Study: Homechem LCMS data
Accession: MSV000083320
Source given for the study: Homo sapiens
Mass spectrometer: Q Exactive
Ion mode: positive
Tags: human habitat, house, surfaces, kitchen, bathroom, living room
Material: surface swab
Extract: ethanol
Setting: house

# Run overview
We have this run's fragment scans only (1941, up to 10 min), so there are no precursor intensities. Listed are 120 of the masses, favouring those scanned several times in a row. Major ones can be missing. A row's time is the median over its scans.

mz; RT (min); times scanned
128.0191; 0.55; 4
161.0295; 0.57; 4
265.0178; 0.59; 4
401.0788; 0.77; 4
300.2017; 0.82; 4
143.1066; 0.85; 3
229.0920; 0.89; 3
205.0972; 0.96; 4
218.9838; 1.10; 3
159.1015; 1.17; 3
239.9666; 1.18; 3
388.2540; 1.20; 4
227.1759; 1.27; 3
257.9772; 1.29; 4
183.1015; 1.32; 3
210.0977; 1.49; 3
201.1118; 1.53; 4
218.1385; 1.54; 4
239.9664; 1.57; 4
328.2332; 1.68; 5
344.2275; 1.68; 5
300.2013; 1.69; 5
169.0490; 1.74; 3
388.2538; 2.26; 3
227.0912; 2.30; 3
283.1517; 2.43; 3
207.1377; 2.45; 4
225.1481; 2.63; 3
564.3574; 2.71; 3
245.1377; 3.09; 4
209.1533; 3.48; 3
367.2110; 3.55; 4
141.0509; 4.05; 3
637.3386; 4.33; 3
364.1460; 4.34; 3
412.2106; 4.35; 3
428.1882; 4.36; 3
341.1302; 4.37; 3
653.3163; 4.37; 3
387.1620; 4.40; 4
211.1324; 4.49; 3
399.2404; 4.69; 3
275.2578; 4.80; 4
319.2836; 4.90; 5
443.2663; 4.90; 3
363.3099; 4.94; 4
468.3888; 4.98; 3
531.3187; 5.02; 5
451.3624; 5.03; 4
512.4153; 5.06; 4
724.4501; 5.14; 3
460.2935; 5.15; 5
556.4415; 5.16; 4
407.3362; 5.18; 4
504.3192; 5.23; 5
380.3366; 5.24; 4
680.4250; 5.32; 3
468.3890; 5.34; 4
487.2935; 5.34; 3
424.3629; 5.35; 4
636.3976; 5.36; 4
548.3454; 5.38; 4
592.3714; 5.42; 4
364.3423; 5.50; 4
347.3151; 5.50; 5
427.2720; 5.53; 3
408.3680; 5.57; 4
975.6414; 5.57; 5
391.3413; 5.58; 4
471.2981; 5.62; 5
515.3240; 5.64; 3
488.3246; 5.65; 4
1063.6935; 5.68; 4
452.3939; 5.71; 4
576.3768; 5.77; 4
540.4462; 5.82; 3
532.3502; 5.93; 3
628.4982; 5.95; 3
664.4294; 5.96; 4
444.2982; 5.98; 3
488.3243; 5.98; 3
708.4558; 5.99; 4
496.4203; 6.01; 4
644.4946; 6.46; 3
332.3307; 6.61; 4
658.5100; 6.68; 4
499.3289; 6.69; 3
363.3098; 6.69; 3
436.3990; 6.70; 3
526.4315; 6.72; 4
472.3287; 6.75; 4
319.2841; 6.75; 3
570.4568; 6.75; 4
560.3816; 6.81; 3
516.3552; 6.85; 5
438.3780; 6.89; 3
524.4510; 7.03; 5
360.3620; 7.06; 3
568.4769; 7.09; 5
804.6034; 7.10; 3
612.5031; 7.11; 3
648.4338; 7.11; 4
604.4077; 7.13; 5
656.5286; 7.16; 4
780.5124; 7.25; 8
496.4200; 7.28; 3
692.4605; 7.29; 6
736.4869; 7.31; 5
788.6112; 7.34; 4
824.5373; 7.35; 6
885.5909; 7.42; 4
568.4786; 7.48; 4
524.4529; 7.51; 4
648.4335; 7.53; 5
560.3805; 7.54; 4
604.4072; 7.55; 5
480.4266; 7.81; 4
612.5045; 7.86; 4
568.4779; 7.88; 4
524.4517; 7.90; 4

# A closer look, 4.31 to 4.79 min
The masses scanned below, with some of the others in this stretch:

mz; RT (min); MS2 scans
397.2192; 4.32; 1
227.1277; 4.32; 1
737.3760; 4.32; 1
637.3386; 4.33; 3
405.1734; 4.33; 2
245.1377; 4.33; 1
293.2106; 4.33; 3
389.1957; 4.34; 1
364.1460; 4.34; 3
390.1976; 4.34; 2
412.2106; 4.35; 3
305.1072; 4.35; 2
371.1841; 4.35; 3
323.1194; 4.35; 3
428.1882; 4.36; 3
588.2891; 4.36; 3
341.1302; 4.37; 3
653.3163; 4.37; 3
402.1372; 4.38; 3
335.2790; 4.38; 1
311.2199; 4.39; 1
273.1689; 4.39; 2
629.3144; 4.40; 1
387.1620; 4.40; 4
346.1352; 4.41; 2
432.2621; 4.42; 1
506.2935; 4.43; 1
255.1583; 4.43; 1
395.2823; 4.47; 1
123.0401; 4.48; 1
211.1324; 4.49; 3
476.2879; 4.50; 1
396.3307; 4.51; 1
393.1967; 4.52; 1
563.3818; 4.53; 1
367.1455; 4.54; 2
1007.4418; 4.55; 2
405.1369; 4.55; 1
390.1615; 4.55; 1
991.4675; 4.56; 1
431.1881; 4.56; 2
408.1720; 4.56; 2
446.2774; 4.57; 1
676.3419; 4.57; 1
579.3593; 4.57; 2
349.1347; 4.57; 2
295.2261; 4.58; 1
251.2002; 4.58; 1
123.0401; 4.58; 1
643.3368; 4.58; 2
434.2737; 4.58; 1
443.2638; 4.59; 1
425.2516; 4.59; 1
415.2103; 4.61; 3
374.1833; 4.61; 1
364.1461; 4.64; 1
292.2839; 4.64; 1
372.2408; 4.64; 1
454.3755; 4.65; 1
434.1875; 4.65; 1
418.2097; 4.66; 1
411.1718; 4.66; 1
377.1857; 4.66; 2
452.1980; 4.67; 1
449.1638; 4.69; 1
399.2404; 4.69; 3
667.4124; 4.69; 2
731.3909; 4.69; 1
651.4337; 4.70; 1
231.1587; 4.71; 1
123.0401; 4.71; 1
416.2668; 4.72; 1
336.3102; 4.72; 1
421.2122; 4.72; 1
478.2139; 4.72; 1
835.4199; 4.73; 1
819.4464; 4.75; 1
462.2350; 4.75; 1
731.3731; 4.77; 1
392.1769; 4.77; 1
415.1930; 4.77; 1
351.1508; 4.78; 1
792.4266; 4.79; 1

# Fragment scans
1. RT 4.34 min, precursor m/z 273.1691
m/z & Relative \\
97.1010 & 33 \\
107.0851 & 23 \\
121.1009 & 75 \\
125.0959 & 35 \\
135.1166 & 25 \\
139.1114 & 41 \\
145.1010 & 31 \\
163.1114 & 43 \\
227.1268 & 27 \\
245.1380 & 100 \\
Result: Best ion formula, uncertain: C14H25O5+.
Fragment ions: 245.1380 = C12H21O5+ (C2H4 lost); 227.1268 = C12H19O4+ (C2H6O lost); 163.1114 = C11H15O+; 145.1010 = C11H13+; 139.1114 = C9H15O+ (C5H10O4 lost); 135.1166 = C10H15+ (C4H10O5 lost); 125.0959 = C8H13O+ (C6H12O4 lost); 121.1009 = C9H13+ (C5H12O5 lost); 107.0851 = C8H11+ (C6H14O5 lost); 97.1010 = C7H13+ (C7H12O5 lost)

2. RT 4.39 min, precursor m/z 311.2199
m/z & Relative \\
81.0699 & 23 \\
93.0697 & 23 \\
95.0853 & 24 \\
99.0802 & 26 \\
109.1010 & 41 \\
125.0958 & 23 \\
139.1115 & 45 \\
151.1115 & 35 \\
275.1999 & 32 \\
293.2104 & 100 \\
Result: Composition C18H31O4+; not identified further.
Fragment ions: 293.2104 = C18H29O3+ (H2O lost); 275.1999 = C18H27O2+ (2 H2O lost); 151.1115 = C10H15O+ (C8H16O3 lost); 139.1115 = C9H15O+ (C9H16O3 lost); 125.0958 = C8H13O+ (C10H18O3 lost); 109.1010 = C8H13+; 99.0802 = C6H11O+; 95.0853 = C7H11+; 93.0697 = C7H9+; 81.0699 = C6H9+

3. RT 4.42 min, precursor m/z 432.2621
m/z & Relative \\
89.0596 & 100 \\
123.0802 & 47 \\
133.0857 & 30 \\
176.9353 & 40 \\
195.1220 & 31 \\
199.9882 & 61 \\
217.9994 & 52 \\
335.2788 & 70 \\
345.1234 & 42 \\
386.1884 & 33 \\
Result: Tentatively CCCCCCCCCCOCCOCCOCCOCCOS(=O)(=O)O or a related isomer (C18H38O8S, [M+NH4]+). This scan alone may not settle the call.
Fragment ions: 335.2788 = C18H39O5+ (H3NO3S lost); 195.1220 = C8H19O5+; 123.0802 = C8H11O+; 89.0596 = C4H9O2+

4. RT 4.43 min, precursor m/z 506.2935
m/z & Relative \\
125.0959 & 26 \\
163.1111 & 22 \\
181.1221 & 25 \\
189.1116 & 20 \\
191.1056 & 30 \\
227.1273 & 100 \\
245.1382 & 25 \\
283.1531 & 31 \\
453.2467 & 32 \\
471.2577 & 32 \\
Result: Ion C24H44NO10+, likely [M+NH4]+ of C24H40O10; structure open.
Fragment ions: 471.2577 = C24H39O9+ (H2O + NH3 lost); 453.2467 = C24H37O8+ (2 H2O + NH3 lost); 283.1531 = C15H23O5+; 245.1382 = C12H21O5+; 227.1273 = C12H19O4+; 191.1056 = C12H15O2+; 189.1116 = C9H17O4+; 181.1221 = C11H17O2+; 163.1111 = C11H15O+; 125.0959 = C8H13O+

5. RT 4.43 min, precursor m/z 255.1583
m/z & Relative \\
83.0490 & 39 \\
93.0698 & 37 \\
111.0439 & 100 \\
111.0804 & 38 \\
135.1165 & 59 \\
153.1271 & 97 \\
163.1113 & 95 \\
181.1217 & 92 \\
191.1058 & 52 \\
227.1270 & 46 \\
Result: Ion C14H23O4+, likely [M+H]+ of C14H22O4; structure open.
Chance of each structure for C14H22O4 [M+H]+: ethyl 7-(3-hydroxy-5-oxocyclopenten-1-yl)heptanoate, CCOC(=O)CCCCCCC1=CC(O)CC1=O (0.10); ethyl 7-(2,5-dioxocyclopentyl)heptanoate, CCOC(=O)CCCCCCC1C(=O)CCC1=O (0.10); something else (0.80)
Fragment ions: 227.1270 = C12H19O4+ (C2H4 lost); 191.1058 = C12H15O2+; 181.1217 = C11H17O2+ (C3H6O2 lost); 163.1113 = C11H15O+ (C3H8O3 lost); 153.1271 = C10H17O+ (C4H6O3 lost); 135.1165 = C10H15+ (C4H8O4 lost); 111.0804 = C7H11O+ (C7H12O3 lost); 111.0439 = C6H7O2+ (C8H16O2 lost); 93.0698 = C7H9+ (C7H14O4 lost); 83.0490 = C5H7O+ (C9H16O3 lost)

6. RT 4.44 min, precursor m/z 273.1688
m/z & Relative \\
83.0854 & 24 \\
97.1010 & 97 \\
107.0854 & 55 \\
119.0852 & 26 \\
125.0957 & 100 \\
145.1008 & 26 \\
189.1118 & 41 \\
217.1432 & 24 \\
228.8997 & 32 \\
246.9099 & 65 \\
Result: Best ion formula, uncertain: C14H25O5+.
Fragment ions: 217.1432 = C11H21O4+ (C3H4O lost); 189.1118 = C9H17O4+ (C5H8O lost); 145.1008 = C11H13+; 125.0957 = C8H13O+ (C6H12O4 lost); 119.0852 = C9H11+; 107.0854 = C8H11+ (C6H14O5 lost); 97.1010 = C7H13+ (C7H12O5 lost); 83.0854 = C6H11+ (C8H14O5 lost)

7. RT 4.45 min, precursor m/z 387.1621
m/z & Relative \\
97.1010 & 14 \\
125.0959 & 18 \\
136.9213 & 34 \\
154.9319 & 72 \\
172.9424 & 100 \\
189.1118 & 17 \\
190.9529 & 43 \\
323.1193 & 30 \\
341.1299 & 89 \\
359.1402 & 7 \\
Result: By mass alone: 125.0959 C8H13O+, 97.1010 C7H13+. No formula scored well. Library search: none.

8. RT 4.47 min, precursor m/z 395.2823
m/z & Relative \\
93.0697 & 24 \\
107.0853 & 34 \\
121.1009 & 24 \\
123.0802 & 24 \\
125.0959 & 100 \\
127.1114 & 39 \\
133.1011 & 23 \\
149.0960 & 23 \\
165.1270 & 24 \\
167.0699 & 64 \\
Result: By mass alone: 165.1270 C11H17O+, 149.0960 C10H13O+, 127.1114 C8H15O+, 125.0959 C8H13O+, 123.0802 C8H11O+, 121.1009 C9H13+, 107.0853 C8H11+, 93.0697 C7H9+. Tentative formulas, best first: C20H43O5S+, score 0.41. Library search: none.

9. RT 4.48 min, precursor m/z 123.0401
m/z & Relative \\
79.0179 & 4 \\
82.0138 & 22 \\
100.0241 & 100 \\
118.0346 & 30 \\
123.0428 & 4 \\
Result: Reads as magnesium adduct ion (MgC4H7N2O+).

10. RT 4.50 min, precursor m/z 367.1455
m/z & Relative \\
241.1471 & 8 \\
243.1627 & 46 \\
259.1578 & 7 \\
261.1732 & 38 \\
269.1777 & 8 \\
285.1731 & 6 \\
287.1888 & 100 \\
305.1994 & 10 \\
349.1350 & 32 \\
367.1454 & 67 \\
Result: Neutral losses: H2O to 349.1350, SO3 to 287.1888. No formula scored well. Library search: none.

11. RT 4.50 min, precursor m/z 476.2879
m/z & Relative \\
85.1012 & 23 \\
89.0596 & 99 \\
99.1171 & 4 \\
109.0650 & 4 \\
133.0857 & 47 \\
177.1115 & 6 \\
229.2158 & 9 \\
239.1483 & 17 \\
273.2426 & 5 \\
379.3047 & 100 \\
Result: Best ion formula, uncertain: C20H46NO9S+.
Chance of each structure for C20H42O9S [M+NH4]+: CCCCCCCCCCOCCOCCOCCOCCOCCOS(=O)(=O)O (0.39); something else (0.61)
Fragment ions: 379.3047 = C20H43O6+ (H3NO3S lost); 273.2426 = C16H33O3+; 239.1483 = C10H23O6+; 229.2158 = C14H29O2+; 177.1115 = C8H17O4+; 89.0596 = C4H9O2+; 85.1012 = C6H13+

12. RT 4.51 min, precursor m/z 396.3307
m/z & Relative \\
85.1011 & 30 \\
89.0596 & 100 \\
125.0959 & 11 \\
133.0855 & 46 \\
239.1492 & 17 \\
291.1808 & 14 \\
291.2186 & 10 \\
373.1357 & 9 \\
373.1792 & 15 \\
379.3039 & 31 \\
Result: Neutral losses: NH3 to 379.3039. By mass alone: 125.0959 C8H13O+, 89.0596 C4H9O2+, 85.1011 C6H13+. Often a marker: 89.0596 (polyethylene glycol unit); isomers are possible. No formula scored well. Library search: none.

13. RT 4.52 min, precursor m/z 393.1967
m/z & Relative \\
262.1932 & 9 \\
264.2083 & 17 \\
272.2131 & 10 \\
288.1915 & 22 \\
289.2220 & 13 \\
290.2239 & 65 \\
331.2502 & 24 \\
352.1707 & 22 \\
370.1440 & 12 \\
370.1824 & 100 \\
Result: No formula scored well. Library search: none.

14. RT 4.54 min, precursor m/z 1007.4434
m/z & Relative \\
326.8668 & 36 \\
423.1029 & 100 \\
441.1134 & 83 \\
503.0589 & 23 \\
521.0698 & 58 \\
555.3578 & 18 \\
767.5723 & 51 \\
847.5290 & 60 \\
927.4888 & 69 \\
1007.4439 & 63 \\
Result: Neutral losses: SO3 to 927.4888. No formula scored well. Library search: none.

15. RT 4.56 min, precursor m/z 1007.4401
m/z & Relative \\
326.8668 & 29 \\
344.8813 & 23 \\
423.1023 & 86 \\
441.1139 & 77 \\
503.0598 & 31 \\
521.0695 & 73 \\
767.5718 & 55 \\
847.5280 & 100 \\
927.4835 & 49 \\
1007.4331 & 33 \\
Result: Neutral losses: SO3 to 927.4835. No formula scored well. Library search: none.

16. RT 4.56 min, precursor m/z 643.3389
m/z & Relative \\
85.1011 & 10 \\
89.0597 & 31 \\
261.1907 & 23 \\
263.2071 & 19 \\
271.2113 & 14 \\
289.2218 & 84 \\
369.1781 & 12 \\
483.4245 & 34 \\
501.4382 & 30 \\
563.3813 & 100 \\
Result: Neutral losses: SO3 to 563.3813. By mass alone: 89.0597 C4H9O2+, 85.1011 C6H13+. Often a marker: 89.0597 (polyethylene glycol unit); isomers are possible. No formula scored well. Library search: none.

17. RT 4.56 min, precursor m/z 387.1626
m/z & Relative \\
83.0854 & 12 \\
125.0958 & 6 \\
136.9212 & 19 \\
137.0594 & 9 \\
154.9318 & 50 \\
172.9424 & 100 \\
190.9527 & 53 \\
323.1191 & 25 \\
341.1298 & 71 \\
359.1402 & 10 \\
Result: By mass alone: 125.0958 C8H13O+, 83.0854 C6H11+. No formula scored well. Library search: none.

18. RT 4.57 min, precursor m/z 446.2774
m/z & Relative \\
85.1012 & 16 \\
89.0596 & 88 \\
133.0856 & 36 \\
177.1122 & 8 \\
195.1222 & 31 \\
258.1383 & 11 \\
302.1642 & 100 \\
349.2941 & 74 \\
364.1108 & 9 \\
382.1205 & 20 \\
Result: Best ion formula, uncertain: C19H44NO8S+.
Fragment ions: 349.2941 = C19H41O5+ (H3NO3S lost); 195.1222 = C8H19O5+; 177.1122 = C8H17O4+; 89.0596 = C4H9O2+; 85.1012 = C6H13+

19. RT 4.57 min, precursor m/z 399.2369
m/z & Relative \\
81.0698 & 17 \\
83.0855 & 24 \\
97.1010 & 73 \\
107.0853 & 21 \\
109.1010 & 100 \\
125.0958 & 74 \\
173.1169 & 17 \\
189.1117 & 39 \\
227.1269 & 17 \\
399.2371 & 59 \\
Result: Composition C21H35O7+; not identified further.
Fragment ions: 399.2371 = C21H35O7+ precursor; 227.1269 = C12H19O4+ (C9H16O3 lost); 189.1117 = C9H17O4+; 173.1169 = C9H17O3+; 125.0958 = C8H13O+; 109.1010 = C8H13+; 107.0853 = C8H11+; 97.1010 = C7H13+; 83.0855 = C6H11+; 81.0698 = C6H9+

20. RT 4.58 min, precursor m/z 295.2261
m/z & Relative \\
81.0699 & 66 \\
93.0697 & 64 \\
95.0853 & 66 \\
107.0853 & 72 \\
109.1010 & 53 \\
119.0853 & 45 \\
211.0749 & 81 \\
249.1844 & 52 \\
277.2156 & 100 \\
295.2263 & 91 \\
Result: Ion C18H31O3+, likely [M+H]+ of C18H30O3; structure open.
Fragment ions: 295.2263 = C18H31O3+ precursor; 277.2156 = C18H29O2+ (H2O lost); 249.1844 = C16H25O2+ (C2H6O lost); 119.0853 = C9H11+ (C9H20O3 lost); 109.1010 = C8H13+ (C10H18O3 lost); 107.0853 = C8H11+ (C10H20O3 lost); 95.0853 = C7H11+; 93.0697 = C7H9+; 81.0699 = C6H9+

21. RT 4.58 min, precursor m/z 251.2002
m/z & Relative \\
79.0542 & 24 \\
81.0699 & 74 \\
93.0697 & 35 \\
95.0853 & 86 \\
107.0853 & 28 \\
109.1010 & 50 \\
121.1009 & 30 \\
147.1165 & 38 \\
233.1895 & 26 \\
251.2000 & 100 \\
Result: Composition C16H27O2+; not identified further.
Fragment ions: 251.2000 = C16H27O2+ precursor; 233.1895 = C16H25O+ (H2O lost); 147.1165 = C11H15+ (C5H12O2 lost); 121.1009 = C9H13+ (C7H14O2 lost); 109.1010 = C8H13+ (C8H14O2 lost); 107.0853 = C8H11+ (C8H16O2 lost); 95.0853 = C7H11+ (C9H16O2 lost); 93.0697 = C7H9+ (C9H18O2 lost); 81.0699 = C6H9+ (C10H18O2 lost); 79.0542 = C6H7+ (C10H20O2 lost)

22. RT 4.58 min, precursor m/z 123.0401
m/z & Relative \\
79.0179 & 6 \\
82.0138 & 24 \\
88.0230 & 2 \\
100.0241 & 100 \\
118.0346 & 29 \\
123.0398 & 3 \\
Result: Reads as magnesium adduct ion (MgC4H7N2O+).

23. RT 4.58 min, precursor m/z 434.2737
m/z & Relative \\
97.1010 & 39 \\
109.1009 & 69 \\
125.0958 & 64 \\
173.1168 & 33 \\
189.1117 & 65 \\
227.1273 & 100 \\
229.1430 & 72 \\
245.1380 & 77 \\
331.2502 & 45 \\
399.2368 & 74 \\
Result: Ion C21H40NO8+, likely [M+NH4]+ of C21H36O8; structure open.
Fragment ions: 399.2368 = C21H35O7+ (H2O + NH3 lost); 245.1380 = C12H21O5+ (C9H19NO3 lost); 229.1430 = C12H21O4+; 227.1273 = C12H19O4+; 189.1117 = C9H17O4+; 173.1168 = C9H17O3+; 125.0958 = C8H13O+; 109.1009 = C8H13+; 97.1010 = C7H13+

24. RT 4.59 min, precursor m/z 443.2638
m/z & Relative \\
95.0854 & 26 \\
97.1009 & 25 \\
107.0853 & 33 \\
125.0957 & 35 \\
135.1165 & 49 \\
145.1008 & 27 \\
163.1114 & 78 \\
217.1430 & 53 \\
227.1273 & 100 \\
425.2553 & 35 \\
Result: Ion C23H39O8+, likely [M+H]+ of C23H38O8; structure open.
Fragment ions: 227.1273 = C12H19O4+; 217.1430 = C11H21O4+; 163.1114 = C11H15O+; 145.1008 = C11H13+; 135.1165 = C10H15+; 125.0957 = C8H13O+; 107.0853 = C8H11+; 97.1009 = C7H13+; 95.0854 = C7H11+

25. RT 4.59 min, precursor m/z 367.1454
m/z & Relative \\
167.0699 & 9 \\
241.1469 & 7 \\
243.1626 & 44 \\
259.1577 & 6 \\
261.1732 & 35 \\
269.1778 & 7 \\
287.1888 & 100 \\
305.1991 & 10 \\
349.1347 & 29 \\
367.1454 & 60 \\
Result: Neutral losses: H2O to 349.1347, SO3 to 287.1888. No formula scored well. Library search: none.

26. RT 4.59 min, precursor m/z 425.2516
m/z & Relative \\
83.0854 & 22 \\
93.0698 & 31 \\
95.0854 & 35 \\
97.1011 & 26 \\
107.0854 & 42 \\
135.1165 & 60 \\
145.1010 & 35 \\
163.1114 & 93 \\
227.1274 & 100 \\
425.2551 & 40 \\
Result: Comes out with scan 24, and together they fit one molecule, C23H38O8, as [M+H]+ there and [M+H-H2O]+ here. That would make the ion C23H37O7+.
Fragment ions: 425.2551 = C23H37O7+ precursor; 227.1274 = C12H19O4+ (C11H18O3 lost); 163.1114 = C11H15O+; 145.1010 = C11H13+; 135.1165 = C10H15+; 107.0854 = C8H11+; 97.1011 = C7H13+; 95.0854 = C7H11+; 93.0698 = C7H9+; 83.0854 = C6H11+

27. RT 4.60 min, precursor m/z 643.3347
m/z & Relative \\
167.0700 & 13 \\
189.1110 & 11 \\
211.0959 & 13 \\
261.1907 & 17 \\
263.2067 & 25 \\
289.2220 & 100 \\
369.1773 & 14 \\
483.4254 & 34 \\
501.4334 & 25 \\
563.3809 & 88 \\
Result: By mass alone: 167.0700 C9H11O3+. No formula scored well. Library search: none.

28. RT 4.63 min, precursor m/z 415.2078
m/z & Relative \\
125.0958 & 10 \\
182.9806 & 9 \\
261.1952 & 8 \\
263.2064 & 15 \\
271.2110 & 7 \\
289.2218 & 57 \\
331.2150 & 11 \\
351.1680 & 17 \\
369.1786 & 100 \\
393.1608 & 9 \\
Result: By mass alone: 125.0958 C8H13O+. No formula scored well. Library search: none.

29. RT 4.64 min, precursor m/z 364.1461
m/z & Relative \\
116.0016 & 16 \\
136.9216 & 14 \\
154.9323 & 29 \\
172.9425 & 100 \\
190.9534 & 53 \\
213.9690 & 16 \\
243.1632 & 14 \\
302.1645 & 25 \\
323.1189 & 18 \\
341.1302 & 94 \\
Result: Reads as metal adduct ion.

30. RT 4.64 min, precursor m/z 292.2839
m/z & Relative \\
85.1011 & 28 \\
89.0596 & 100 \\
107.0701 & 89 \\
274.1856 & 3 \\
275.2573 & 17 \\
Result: Tentatively 2-(2-dodecoxyethoxy)ethanol, CCCCCCCCCCCCOCCOCCO or a related isomer (C16H34O3, [M+NH4]+). Class: Organooxygen compounds.
Fragment ions: 275.2573 = C16H35O3+ (NH3 lost); 107.0701 = C4H11O3+ (C12H27N lost); 85.1011 = C6H13+

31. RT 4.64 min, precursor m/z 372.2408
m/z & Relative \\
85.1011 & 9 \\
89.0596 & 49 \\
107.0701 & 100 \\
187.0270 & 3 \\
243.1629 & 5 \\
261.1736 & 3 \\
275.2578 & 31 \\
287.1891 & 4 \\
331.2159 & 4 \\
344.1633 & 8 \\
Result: Likely 2-(2-dodecoxyethoxy)ethyl hydrogen sulfate, CCCCCCCCCCCCOCCOCCOS(=O)(=O)O or a close isomer (C16H34O6S, [M+NH4]+). Class: Organic sulfuric acids and derivatives.
Fragment ions: 275.2578 = C16H35O3+ (H3NO3S lost); 107.0701 = C4H11O3+; 89.0596 = C4H9O2+; 85.1011 = C6H13+

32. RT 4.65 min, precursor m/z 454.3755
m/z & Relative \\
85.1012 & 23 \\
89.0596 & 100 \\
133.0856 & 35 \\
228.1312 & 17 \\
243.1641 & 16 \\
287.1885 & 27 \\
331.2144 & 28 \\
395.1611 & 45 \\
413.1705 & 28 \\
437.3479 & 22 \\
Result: By mass alone: 89.0596 C4H9O2+, 85.1012 C6H13+. Often a marker: 89.0596 (polyethylene glycol unit); isomers are possible. No formula scored well. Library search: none.

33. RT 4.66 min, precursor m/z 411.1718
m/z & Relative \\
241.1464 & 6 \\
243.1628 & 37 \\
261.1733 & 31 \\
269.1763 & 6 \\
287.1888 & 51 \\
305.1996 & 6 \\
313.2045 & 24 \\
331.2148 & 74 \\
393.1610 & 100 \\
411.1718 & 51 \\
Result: Neutral losses: H2O to 393.1610, SO3 to 331.2148. No formula scored well. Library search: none.

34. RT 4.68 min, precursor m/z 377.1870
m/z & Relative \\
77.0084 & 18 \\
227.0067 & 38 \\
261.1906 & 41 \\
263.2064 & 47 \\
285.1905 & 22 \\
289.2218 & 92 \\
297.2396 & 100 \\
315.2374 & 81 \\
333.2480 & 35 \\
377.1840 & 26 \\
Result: No formula scored well. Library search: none.

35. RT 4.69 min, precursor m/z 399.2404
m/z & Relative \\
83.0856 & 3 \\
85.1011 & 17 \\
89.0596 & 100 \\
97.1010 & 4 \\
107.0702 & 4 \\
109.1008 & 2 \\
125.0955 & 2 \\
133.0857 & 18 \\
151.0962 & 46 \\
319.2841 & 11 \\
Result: Tentatively 2-[2-(2-dodecoxyethoxy)ethoxy]ethyl hydrogen sulfate, CCCCCCCCCCCCOCCOCCOCCOS(=O)(=O)O or a related isomer (C18H38O7S, [M+H]+). Class: Organic sulfuric acids and derivatives.
Fragment ions: 319.2841 = C18H39O4+ (SO3 lost); 151.0962 = C6H15O4+; 107.0702 = C4H11O3+; 97.1010 = C7H13+; 89.0596 = C4H9O2+; 85.1011 = C6H13+

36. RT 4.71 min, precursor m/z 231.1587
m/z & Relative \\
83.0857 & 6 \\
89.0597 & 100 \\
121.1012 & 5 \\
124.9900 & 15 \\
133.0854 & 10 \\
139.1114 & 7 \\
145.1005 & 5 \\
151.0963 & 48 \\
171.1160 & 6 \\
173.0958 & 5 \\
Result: Ion C12H23O4+, likely [M+H]+ of C12H22O4; structure open. Class: Organooxygen compounds.
Chance of each structure for C12H22O4 [M+H]+: 2-[2-(2-hex-5-ynoxyethoxy)ethoxy]ethanol, C#CCCCCOCCOCCOCCO (0.18); 2,5,8,11-tetraoxabicyclo[10.4.0]hexadecane, C1CCC2OCCOCCOCCOC2C1 (0.04); OCCOCCOCCOC1C=CCCC1 (in silico) (0.03); something else (0.75)
Fragment ions: 151.0963 = C6H15O4+ (C6H8 lost); 145.1005 = C11H13+; 139.1114 = C9H15O+ (C3H8O3 lost); 121.1012 = C9H13+; 89.0597 = C4H9O2+ (C8H14O2 lost); 83.0857 = C6H11+ (C6H12O4 lost)

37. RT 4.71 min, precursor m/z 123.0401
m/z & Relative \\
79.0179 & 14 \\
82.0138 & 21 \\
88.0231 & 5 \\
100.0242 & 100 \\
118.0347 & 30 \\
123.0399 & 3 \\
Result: Reads as magnesium adduct ion (MgC4H7N2O+).

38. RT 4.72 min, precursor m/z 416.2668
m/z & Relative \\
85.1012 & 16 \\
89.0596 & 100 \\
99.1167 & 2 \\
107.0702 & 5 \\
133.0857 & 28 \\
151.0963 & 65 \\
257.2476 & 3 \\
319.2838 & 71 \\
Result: Likely 2-[2-(2-dodecoxyethoxy)ethoxy]ethyl hydrogen sulfate, CCCCCCCCCCCCOCCOCCOCCOS(=O)(=O)O or a close isomer (C18H38O7S, [M+NH4]+). Class: Organic sulfuric acids and derivatives.
Fragment ions: 319.2838 = C18H39O4+ (H3NO3S lost); 151.0963 = C6H15O4+; 107.0702 = C4H11O3+; 89.0596 = C4H9O2+; 85.1012 = C6H13+

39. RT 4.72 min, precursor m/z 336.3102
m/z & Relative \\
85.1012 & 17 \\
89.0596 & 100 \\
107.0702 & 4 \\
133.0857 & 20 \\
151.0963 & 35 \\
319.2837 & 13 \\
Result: Likely Triethylene Glycol Monododecyl Ether, CCCCCCCCCCCCOCCOCCOCCO or a close isomer (C18H38O4, [M+NH4]+). Class: Organooxygen compounds.
Fragment ions: 319.2837 = C18H39O4+ (NH3 lost); 151.0963 = C6H15O4+ (C12H27N lost); 85.1012 = C6H13+

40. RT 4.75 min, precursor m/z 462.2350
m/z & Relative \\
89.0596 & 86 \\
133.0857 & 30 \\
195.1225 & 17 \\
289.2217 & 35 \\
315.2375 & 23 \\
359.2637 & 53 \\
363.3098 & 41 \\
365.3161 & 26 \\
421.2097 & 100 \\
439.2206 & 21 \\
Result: By mass alone: 89.0596 C4H9O2+. Often a marker: 89.0596 (polyethylene glycol unit); isomers are possible. No formula scored well. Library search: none.

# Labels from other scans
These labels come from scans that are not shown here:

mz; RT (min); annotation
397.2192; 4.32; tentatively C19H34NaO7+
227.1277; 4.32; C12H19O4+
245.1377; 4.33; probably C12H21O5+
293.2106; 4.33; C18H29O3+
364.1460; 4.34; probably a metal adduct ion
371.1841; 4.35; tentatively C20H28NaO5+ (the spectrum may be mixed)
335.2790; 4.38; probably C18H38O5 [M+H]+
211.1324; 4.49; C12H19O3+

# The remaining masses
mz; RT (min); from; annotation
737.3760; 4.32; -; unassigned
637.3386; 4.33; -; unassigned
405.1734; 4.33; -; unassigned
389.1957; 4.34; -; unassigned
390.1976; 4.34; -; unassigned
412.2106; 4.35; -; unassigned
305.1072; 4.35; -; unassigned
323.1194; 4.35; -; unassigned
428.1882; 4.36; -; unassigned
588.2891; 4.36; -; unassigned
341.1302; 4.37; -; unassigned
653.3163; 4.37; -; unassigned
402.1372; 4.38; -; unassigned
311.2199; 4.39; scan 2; C18H31O4+
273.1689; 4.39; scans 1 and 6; tentatively C14H25O5+
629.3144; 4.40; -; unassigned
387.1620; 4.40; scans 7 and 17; unassigned
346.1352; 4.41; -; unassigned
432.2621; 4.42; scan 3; tentatively CCCCCCCCCCOCCOCCOCCOCCOS(=O)(=O)O or an isomer, C18H38O8S [M+NH4]+, usually a lab contaminant
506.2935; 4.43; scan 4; probably C24H40O10 [M+NH4]+
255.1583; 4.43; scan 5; probably C14H22O4 [M+H]+
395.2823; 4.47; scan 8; unassigned
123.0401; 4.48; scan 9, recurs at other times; probably a magnesium adduct ion (perhaps background, or a peak's tail)
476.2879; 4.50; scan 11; tentatively C20H46NO9S+
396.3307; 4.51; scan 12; unassigned
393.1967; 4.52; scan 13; unassigned
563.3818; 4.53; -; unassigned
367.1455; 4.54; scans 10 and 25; unassigned
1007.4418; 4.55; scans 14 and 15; unassigned
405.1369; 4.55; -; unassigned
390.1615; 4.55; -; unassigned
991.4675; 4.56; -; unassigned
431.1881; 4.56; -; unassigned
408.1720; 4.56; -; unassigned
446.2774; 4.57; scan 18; tentatively C19H44NO8S+
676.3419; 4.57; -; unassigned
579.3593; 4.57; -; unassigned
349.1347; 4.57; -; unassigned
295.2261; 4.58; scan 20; probably C18H30O3 [M+H]+
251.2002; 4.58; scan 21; C16H27O2+
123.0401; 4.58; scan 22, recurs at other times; probably a magnesium adduct ion (perhaps background, or a peak's tail)
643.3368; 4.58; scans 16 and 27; unassigned
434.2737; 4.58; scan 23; probably C21H36O8 [M+NH4]+
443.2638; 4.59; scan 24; probably C23H38O8 [M+H]+
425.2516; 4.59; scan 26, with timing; probably [M+H-H2O]+ of the molecule that gives 443.2638 (C23H38O8)
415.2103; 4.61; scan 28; unassigned
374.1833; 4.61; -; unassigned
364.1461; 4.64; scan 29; probably a metal adduct ion
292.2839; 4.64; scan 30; tentatively 2-(2-dodecoxyethoxy)ethanol or an isomer, C16H34O3 [M+NH4]+, usually a lab contaminant
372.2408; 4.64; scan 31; likely 2-(2-dodecoxyethoxy)ethyl hydrogen sulfate or an isomer, C16H34O6S [M+NH4]+, usually a lab contaminant
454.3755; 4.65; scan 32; unassigned
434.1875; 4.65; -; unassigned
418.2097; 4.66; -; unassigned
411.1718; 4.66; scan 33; unassigned
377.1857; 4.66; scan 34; unassigned
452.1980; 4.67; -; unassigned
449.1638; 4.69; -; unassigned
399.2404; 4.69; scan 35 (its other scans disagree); tentatively 2-[2-(2-dodecoxyethoxy)ethoxy]ethyl hydrogen sulfate or an isomer, C18H38O7S [M+H]+, usually a lab contaminant
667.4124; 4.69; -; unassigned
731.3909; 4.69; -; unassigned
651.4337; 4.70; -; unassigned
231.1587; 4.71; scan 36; probably C12H22O4 [M+H]+
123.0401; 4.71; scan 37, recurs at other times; probably a magnesium adduct ion (perhaps background, or a peak's tail)
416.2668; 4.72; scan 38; likely 2-[2-(2-dodecoxyethoxy)ethoxy]ethyl hydrogen sulfate or an isomer, C18H38O7S [M+NH4]+, usually a lab contaminant
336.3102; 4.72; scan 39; likely Triethylene Glycol Monododecyl Ether or an isomer, C18H38O4 [M+NH4]+, usually a lab contaminant
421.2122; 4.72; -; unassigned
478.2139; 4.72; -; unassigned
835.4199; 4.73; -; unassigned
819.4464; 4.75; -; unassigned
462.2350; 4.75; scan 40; unassigned
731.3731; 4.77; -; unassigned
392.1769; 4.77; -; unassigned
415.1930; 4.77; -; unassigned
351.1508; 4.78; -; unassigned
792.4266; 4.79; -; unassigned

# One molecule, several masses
- At 4.59 min, 2 masses probably come from one molecule, C23H38O8: 443.2638 [M+H]+ and 425.2516 [M+H-H2O]+.